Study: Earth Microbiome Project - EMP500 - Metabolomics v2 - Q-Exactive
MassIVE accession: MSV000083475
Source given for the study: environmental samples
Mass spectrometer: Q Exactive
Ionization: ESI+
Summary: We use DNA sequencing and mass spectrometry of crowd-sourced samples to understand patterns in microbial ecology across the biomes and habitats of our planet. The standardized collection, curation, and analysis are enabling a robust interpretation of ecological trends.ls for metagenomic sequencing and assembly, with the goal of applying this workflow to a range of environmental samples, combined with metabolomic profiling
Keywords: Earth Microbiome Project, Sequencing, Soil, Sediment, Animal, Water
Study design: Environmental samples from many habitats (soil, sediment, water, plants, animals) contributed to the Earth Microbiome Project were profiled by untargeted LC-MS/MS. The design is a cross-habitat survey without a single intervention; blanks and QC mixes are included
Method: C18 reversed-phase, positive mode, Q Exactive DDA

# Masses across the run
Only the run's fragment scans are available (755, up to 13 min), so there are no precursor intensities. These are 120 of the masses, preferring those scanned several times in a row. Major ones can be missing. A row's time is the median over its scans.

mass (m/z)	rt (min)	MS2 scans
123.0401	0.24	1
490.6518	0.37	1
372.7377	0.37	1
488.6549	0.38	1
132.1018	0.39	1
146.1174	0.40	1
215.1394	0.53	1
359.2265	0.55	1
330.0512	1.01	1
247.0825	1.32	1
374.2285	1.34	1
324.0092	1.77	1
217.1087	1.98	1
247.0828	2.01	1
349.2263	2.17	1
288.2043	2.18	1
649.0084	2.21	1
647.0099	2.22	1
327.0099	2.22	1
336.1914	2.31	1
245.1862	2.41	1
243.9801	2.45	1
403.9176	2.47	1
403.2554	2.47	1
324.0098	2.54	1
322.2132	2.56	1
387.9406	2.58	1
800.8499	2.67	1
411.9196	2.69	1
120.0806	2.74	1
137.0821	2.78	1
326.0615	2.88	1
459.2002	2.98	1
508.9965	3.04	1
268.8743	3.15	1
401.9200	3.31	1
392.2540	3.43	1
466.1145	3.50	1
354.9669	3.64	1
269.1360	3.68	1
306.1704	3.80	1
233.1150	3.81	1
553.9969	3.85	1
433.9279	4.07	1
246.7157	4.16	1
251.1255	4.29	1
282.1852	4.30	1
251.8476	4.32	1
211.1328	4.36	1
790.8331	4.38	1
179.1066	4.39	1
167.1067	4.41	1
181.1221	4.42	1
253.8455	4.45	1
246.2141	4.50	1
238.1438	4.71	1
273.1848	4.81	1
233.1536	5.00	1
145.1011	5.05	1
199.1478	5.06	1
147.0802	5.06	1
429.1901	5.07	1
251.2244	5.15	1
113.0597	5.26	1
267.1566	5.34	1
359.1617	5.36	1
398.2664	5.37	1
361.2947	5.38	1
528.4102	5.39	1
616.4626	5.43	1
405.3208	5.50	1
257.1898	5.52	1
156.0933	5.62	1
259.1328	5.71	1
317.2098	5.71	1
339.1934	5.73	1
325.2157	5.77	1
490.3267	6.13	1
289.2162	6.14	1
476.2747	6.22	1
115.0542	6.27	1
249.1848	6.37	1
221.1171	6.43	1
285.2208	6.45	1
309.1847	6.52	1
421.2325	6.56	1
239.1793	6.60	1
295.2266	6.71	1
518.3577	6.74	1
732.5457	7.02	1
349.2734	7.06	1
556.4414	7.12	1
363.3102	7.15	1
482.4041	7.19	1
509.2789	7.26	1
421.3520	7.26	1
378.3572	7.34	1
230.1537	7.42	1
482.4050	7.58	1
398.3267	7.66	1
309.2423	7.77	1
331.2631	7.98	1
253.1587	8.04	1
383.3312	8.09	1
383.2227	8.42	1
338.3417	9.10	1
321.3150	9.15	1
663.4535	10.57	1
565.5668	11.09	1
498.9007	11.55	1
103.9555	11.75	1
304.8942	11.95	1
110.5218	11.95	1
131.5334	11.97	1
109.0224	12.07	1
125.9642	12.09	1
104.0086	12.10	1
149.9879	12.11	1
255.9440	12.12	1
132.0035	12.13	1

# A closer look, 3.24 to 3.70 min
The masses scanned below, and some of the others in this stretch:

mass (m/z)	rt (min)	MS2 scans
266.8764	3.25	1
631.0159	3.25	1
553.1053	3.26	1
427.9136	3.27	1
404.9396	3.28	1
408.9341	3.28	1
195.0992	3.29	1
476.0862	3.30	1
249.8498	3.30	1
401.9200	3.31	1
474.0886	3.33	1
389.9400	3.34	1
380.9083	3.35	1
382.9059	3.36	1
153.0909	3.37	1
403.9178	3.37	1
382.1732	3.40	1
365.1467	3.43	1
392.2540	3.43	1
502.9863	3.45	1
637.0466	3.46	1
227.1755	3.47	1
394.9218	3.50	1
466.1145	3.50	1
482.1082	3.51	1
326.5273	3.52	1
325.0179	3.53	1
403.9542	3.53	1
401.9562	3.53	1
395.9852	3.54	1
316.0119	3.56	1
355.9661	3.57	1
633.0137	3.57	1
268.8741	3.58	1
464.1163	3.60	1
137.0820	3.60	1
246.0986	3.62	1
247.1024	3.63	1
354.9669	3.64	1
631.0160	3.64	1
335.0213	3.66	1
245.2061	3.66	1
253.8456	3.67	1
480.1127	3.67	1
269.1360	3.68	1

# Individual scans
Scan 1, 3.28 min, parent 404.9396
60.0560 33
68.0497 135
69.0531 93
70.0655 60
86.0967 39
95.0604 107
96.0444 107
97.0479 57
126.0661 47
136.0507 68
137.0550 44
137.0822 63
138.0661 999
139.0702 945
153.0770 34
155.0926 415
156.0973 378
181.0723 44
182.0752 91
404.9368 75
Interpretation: Fragments with one fitting formula: 155.0926 C6H11N4O+, 138.0661 C6H8N3O+, 137.0822 C6H9N4+, 96.0444 C5H6NO+, 95.0604 C5H7N2+, 70.0655 C4H8N+, 68.0497 C4H6N+. No confident formula. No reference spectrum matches.

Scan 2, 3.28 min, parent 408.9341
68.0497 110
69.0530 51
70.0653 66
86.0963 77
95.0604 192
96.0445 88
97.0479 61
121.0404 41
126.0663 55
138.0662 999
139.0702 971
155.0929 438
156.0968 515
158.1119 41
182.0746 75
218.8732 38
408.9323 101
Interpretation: Fragments with one fitting formula: 155.0929 C6H11N4O+, 138.0662 C6H8N3O+, 126.0663 C5H8N3O+, 96.0445 C5H6NO+, 95.0604 C5H7N2+, 86.0963 C5H12N+, 70.0653 C4H8N+, 68.0497 C4H6N+. No confident formula. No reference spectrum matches.

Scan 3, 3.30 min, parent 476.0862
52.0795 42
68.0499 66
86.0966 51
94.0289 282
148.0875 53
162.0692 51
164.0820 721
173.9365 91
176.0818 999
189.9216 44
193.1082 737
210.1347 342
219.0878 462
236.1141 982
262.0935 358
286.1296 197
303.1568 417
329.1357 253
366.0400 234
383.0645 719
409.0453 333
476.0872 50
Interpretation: Fragments with one fitting formula: 94.0289 C5H4NO+, 86.0966 C5H12N+, 68.0499 C4H6N+. No confident formula. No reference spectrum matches.

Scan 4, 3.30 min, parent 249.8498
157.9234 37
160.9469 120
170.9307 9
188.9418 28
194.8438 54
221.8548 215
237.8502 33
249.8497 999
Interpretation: The ion is C5H2Br2NO+.
Possible structures for C5H3Br2NO2 [M+H-H2O]+ (probability):
0.19 4,5-dibromo-1H-pyrrole-2-carboxylic acid, O=C(O)c1cc(Br)c(Br)[nH]1
0.81 not listed
Assigned peaks:
249.8497 = precursor
221.8548 = C4H2Br2N+ (CO lost)
194.8438 = C3HBr2+ (C2HNO lost)
157.9234 = C4HBrNO+ (CHBr lost)

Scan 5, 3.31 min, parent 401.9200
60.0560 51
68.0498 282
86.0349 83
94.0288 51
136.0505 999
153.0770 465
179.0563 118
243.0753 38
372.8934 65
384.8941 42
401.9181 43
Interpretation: Likely formula C11H9Br2N5O2 ([M+H]+, ion C11H10Br2N5O2+). Class: Carboxylic acids and derivatives.
Possible structures for C11H9Br2N5O2 [M+H]+ (probability):
0.16 NC1=NC(=O)C(=CC2CNC(=O)c3cc(Br)c(Br)n32)N1 (in silico)
0.84 not listed
Assigned peaks:
401.9181 = precursor
384.8941 = C11H7Br2N4O2+ (NH3 lost)
372.8934 = C10H7Br2N4O2+ (CH3N lost)
179.0563 = C7H7N4O2+
153.0770 = C6H9N4O+
136.0505 = C6H6N3O+
94.0288 = C5H4NO+
68.0498 = C4H6N+

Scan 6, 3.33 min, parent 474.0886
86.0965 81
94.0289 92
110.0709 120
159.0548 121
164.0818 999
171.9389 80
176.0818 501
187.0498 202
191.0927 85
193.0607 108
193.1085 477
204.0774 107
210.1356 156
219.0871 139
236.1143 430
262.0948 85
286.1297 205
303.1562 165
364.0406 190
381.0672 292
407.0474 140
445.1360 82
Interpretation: Fragments with one fitting formula: 159.0548 C9H7N2O+, 110.0709 C5H8N3+, 94.0289 C5H4NO+, 86.0965 C5H12N+. No confident formula. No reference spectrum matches.

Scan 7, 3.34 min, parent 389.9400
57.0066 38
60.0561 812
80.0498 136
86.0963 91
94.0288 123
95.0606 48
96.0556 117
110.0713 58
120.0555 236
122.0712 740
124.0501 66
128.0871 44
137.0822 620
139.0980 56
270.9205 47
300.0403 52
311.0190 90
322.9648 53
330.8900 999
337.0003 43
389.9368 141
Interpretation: Fragments with one fitting formula: 139.0980 C6H11N4+, 137.0822 C6H9N4+, 124.0501 C5H6N3O+, 122.0712 C6H8N3+, 120.0555 C6H6N3+, 110.0713 C5H8N3+, 96.0556 C4H6N3+, 94.0288 C5H4NO+, 86.0963 C5H12N+, 80.0498 C5H6N+. Tentative formulas, best first: C13H11BrCl2N3O2+ 0.15. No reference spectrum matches.

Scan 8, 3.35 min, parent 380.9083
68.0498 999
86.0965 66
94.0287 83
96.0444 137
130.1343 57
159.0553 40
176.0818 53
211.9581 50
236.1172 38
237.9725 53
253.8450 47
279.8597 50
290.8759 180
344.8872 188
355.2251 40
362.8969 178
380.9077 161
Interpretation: Tentative composition C10H11Br2N2O4+.
Assigned peaks:
380.9077 = precursor
362.8969 = C10H9Br2N2O3+ (H2O lost)
344.8872 = C10H7Br2N2O2+ (2 H2O lost)
290.8759 = C7H5Br2N2O+ (C3H6O3 lost)
279.8597 = C6H4Br2NO2+
253.8450 = C4H2Br2NO2+
159.0553 = C9H7N2O+
96.0444 = C5H6NO+
94.0287 = C5H4NO+
68.0498 = C4H6N+

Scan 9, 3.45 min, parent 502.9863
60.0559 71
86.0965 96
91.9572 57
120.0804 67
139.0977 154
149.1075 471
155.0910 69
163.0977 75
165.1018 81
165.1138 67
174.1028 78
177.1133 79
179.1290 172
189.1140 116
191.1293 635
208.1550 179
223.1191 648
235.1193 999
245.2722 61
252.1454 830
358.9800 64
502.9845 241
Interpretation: Fragments with one fitting formula: 174.1028 C10H12N3+, 165.1138 C8H13N4+, 165.1018 C9H13N2O+, 163.0977 C8H11N4+, 149.1075 C9H13N2+, 139.0977 C6H11N4+, 120.0804 C8H10N+, 86.0965 C5H12N+. No confident formula. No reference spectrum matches.

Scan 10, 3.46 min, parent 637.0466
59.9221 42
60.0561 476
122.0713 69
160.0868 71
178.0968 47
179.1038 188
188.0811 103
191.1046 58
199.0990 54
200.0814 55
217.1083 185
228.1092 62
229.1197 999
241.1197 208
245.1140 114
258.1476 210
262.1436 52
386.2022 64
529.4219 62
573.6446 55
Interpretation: Fragments with one fitting formula: 160.0868 C9H10N3+, 122.0713 C6H8N3+. No confident formula. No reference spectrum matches.

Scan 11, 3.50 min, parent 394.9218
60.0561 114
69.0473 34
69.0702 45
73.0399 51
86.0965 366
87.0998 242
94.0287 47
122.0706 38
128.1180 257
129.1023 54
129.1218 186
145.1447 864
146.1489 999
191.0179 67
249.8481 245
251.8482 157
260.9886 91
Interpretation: Fragments with one fitting formula: 145.1447 C6H17N4+, 129.1023 C6H13N2O+, 128.1180 C6H14N3+, 86.0965 C5H12N+, 73.0399 C2H5N2O+. Often a marker: 86.0965 (leucine or isoleucine immonium); isomers are possible. No confident formula. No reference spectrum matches.

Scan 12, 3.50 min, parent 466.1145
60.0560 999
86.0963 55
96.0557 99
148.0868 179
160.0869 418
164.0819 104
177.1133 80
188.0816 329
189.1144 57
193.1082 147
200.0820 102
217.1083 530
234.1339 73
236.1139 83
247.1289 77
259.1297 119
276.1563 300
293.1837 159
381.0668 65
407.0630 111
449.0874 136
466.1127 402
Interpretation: Neutral losses: NH3 to 449.0874. Fragments with one fitting formula: 160.0869 C9H10N3+, 148.0868 C8H10N3+, 96.0557 C4H6N3+, 86.0963 C5H12N+. No confident formula. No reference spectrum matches.

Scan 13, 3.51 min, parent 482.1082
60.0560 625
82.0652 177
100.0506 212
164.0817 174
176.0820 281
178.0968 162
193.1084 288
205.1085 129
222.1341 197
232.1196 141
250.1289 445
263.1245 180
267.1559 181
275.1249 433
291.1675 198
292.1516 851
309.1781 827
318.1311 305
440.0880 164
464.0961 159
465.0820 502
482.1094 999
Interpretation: Neutral losses: NH3 to 465.0820. Fragments with one fitting formula: 100.0506 C3H6N3O+, 82.0652 C5H8N+. No confident formula. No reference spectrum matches.

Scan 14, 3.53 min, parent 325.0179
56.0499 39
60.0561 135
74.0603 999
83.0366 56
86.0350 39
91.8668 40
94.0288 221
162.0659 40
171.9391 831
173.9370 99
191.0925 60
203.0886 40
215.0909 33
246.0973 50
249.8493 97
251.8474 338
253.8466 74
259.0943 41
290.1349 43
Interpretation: Fragments with one fitting formula: 94.0288 C5H4NO+, 74.0603 C3H8NO+. No confident formula. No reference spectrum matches.

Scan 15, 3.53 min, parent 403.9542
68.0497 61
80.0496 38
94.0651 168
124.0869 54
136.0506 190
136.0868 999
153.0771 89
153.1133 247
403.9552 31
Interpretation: Fragments with one fitting formula: 153.1133 C7H13N4+, 153.0771 C6H9N4O+, 136.0868 C7H10N3+, 124.0869 C6H10N3+, 94.0651 C6H8N+, 68.0497 C4H6N+. No confident formula. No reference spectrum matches.

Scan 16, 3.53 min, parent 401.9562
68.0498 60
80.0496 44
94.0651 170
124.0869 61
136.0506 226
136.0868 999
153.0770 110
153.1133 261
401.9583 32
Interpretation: Likely formula C12H13Br2N5O ([M+H]+, ion C12H14Br2N5O+).
Possible structures for C12H13Br2N5O [M+H]+ (probability):
0.34 Cn1c(C=CCNC(=O)c2cc(Br)c(Br)[nH]2)cnc1N
0.03 Nc1nc(C=CCCNC(=O)c2cc(Br)c(Br)[nH]2)c[nH]1 (in silico)
0.03 CNc1ncc(C=CCNC(=O)c2cc(Br)c(Br)[nH]2)[nH]1
0.60 not listed
Assigned peaks:
401.9583 = precursor
153.1133 = C7H13N4+
153.0770 = C6H9N4O+
136.0868 = C7H10N3+
136.0506 = C6H6N3O+
124.0869 = C6H10N3+
94.0651 = C6H8N+
80.0496 = C5H6N+
68.0498 = C4H6N+

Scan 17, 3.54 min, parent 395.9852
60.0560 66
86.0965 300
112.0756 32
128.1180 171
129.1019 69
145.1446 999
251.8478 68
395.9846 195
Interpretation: Fragments with one fitting formula: 145.1446 C6H17N4+, 129.1019 C6H13N2O+, 128.1180 C6H14N3+, 86.0965 C5H12N+. Often a marker: 86.0965 (leucine or isoleucine immonium); isomers are possible. No confident formula. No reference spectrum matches.

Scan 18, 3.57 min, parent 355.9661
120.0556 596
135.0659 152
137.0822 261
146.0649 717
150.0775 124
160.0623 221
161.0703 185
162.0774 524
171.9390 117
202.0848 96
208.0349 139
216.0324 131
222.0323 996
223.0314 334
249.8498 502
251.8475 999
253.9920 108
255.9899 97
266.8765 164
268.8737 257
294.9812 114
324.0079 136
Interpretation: Fragments with one fitting formula: 150.0775 C6H8N5+, 137.0822 C6H9N4+, 120.0556 C6H6N3+. No confident formula. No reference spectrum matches.

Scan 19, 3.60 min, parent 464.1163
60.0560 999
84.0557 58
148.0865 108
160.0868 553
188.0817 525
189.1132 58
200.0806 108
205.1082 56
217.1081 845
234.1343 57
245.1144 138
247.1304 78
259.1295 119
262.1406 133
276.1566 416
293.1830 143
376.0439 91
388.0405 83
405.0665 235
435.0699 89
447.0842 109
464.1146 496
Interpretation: Fragments with one fitting formula: 160.0868 C9H10N3+, 148.0865 C8H10N3+, 84.0557 C3H6N3+. No confident formula. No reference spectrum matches.

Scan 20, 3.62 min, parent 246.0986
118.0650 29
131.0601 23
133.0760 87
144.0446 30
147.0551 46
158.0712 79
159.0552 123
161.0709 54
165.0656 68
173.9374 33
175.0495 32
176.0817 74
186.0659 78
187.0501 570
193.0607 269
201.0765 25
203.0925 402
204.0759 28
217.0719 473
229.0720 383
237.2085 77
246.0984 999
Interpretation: The ion is C11H12N5O2+.
Assigned peaks:
246.0984 = precursor
229.0720 = C11H9N4O2+ (NH3 lost)
217.0719 = C10H9N4O2+ (CH3N lost)
204.0759 = C10H10N3O2+ (CH2N2 lost)
203.0925 = C10H11N4O+ (HNCO lost)
201.0765 = C10H9N4O+ (CH3NO lost)
187.0501 = C10H7N2O2+ (CH5N3 lost)
186.0659 = C10H8N3O+ (CH4N2O lost)
176.0817 = C9H10N3O+ (C2H2N2O lost)
175.0495 = C9H7N2O2+ (C2H5N3 lost)
165.0656 = C8H9N2O2+ (C3H3N3 lost)
161.0709 = C9H9N2O+ (C2H3N3O lost)
159.0552 = C9H7N2O+ (C2H5N3O lost)
158.0712 = C9H8N3+ (C2H4N2O2 lost)
147.0551 = C8H7N2O+ (C3H5N3O lost)
144.0446 = C9H6NO+
133.0760 = C8H9N2+
118.0650 = C8H8N+

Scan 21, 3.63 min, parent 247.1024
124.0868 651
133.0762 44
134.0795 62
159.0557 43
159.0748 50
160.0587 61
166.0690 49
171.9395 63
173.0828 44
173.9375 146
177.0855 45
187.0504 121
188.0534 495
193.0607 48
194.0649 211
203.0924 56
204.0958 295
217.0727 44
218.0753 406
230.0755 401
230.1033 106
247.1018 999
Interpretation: Neutral losses: NH3 to 230.0755, HNCO to 204.0958. Fragments with one fitting formula: 133.0762 C8H9N2+. No confident formula. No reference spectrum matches.

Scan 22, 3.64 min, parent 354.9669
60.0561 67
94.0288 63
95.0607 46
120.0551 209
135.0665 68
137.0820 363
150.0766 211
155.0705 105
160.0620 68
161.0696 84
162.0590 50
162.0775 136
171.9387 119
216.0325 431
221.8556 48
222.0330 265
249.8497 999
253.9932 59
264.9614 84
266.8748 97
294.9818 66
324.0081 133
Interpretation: Fragments with one fitting formula: 137.0820 C6H9N4+, 135.0665 C6H7N4+, 120.0551 C6H6N3+, 94.0288 C5H4NO+. No confident formula. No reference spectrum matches.

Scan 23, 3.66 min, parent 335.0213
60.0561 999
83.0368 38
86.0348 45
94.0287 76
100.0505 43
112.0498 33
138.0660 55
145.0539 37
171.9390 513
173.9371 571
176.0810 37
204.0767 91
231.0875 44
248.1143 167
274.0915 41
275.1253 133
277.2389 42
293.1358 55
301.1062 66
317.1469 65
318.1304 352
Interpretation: Fragments with one fitting formula: 94.0287 C5H4NO+. No confident formula. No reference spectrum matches.

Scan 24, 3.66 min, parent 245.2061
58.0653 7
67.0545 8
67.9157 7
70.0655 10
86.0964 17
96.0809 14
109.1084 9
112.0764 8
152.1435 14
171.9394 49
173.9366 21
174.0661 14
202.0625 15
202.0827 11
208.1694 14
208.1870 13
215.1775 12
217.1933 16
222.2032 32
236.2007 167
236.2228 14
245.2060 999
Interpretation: Fragments with one fitting formula: 86.0964 C5H12N+, 70.0655 C4H8N+. No confident formula. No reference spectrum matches.

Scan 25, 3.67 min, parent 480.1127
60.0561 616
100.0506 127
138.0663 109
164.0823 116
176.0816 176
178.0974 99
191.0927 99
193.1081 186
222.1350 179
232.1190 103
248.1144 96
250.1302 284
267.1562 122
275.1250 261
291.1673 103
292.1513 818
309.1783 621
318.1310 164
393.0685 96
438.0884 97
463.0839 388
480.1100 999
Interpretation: Fragments with one fitting formula: 138.0663 C6H8N3O+, 100.0506 C3H6N3O+. No confident formula. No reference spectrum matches.

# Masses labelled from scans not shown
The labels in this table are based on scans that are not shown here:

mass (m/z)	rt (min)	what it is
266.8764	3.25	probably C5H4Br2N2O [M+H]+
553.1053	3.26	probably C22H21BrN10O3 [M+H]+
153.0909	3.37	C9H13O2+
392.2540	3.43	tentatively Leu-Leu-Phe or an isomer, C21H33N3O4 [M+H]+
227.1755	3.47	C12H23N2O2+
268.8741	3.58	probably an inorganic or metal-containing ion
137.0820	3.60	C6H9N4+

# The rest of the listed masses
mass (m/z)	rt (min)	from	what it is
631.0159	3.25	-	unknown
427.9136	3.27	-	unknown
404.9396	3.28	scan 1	unknown
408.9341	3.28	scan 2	unknown
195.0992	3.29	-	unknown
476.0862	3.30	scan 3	unknown
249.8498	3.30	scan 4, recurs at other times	C5H2Br2NO+ (perhaps background, or a peak's tail)
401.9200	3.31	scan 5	probably C11H9Br2N5O2 [M+H]+
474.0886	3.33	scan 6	unknown
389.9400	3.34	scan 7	unknown
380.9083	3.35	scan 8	tentatively C10H11Br2N2O4+
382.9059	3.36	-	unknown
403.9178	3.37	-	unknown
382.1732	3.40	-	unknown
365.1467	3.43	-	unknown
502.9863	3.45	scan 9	unknown
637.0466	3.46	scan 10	unknown
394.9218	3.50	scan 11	unknown
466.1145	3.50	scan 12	unknown
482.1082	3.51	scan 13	unknown
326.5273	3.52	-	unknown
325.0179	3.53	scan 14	unknown
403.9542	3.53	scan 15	unknown
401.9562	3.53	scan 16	probably C12H13Br2N5O [M+H]+
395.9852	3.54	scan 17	unknown
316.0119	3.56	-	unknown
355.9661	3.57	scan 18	unknown
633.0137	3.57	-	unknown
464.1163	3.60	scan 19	unknown
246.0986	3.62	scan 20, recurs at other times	C11H12N5O2+ (perhaps background, or a peak's tail)
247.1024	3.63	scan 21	unknown
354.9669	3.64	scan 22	unknown
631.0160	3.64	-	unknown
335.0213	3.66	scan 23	unknown
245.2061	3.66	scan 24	unknown
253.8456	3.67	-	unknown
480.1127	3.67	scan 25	unknown
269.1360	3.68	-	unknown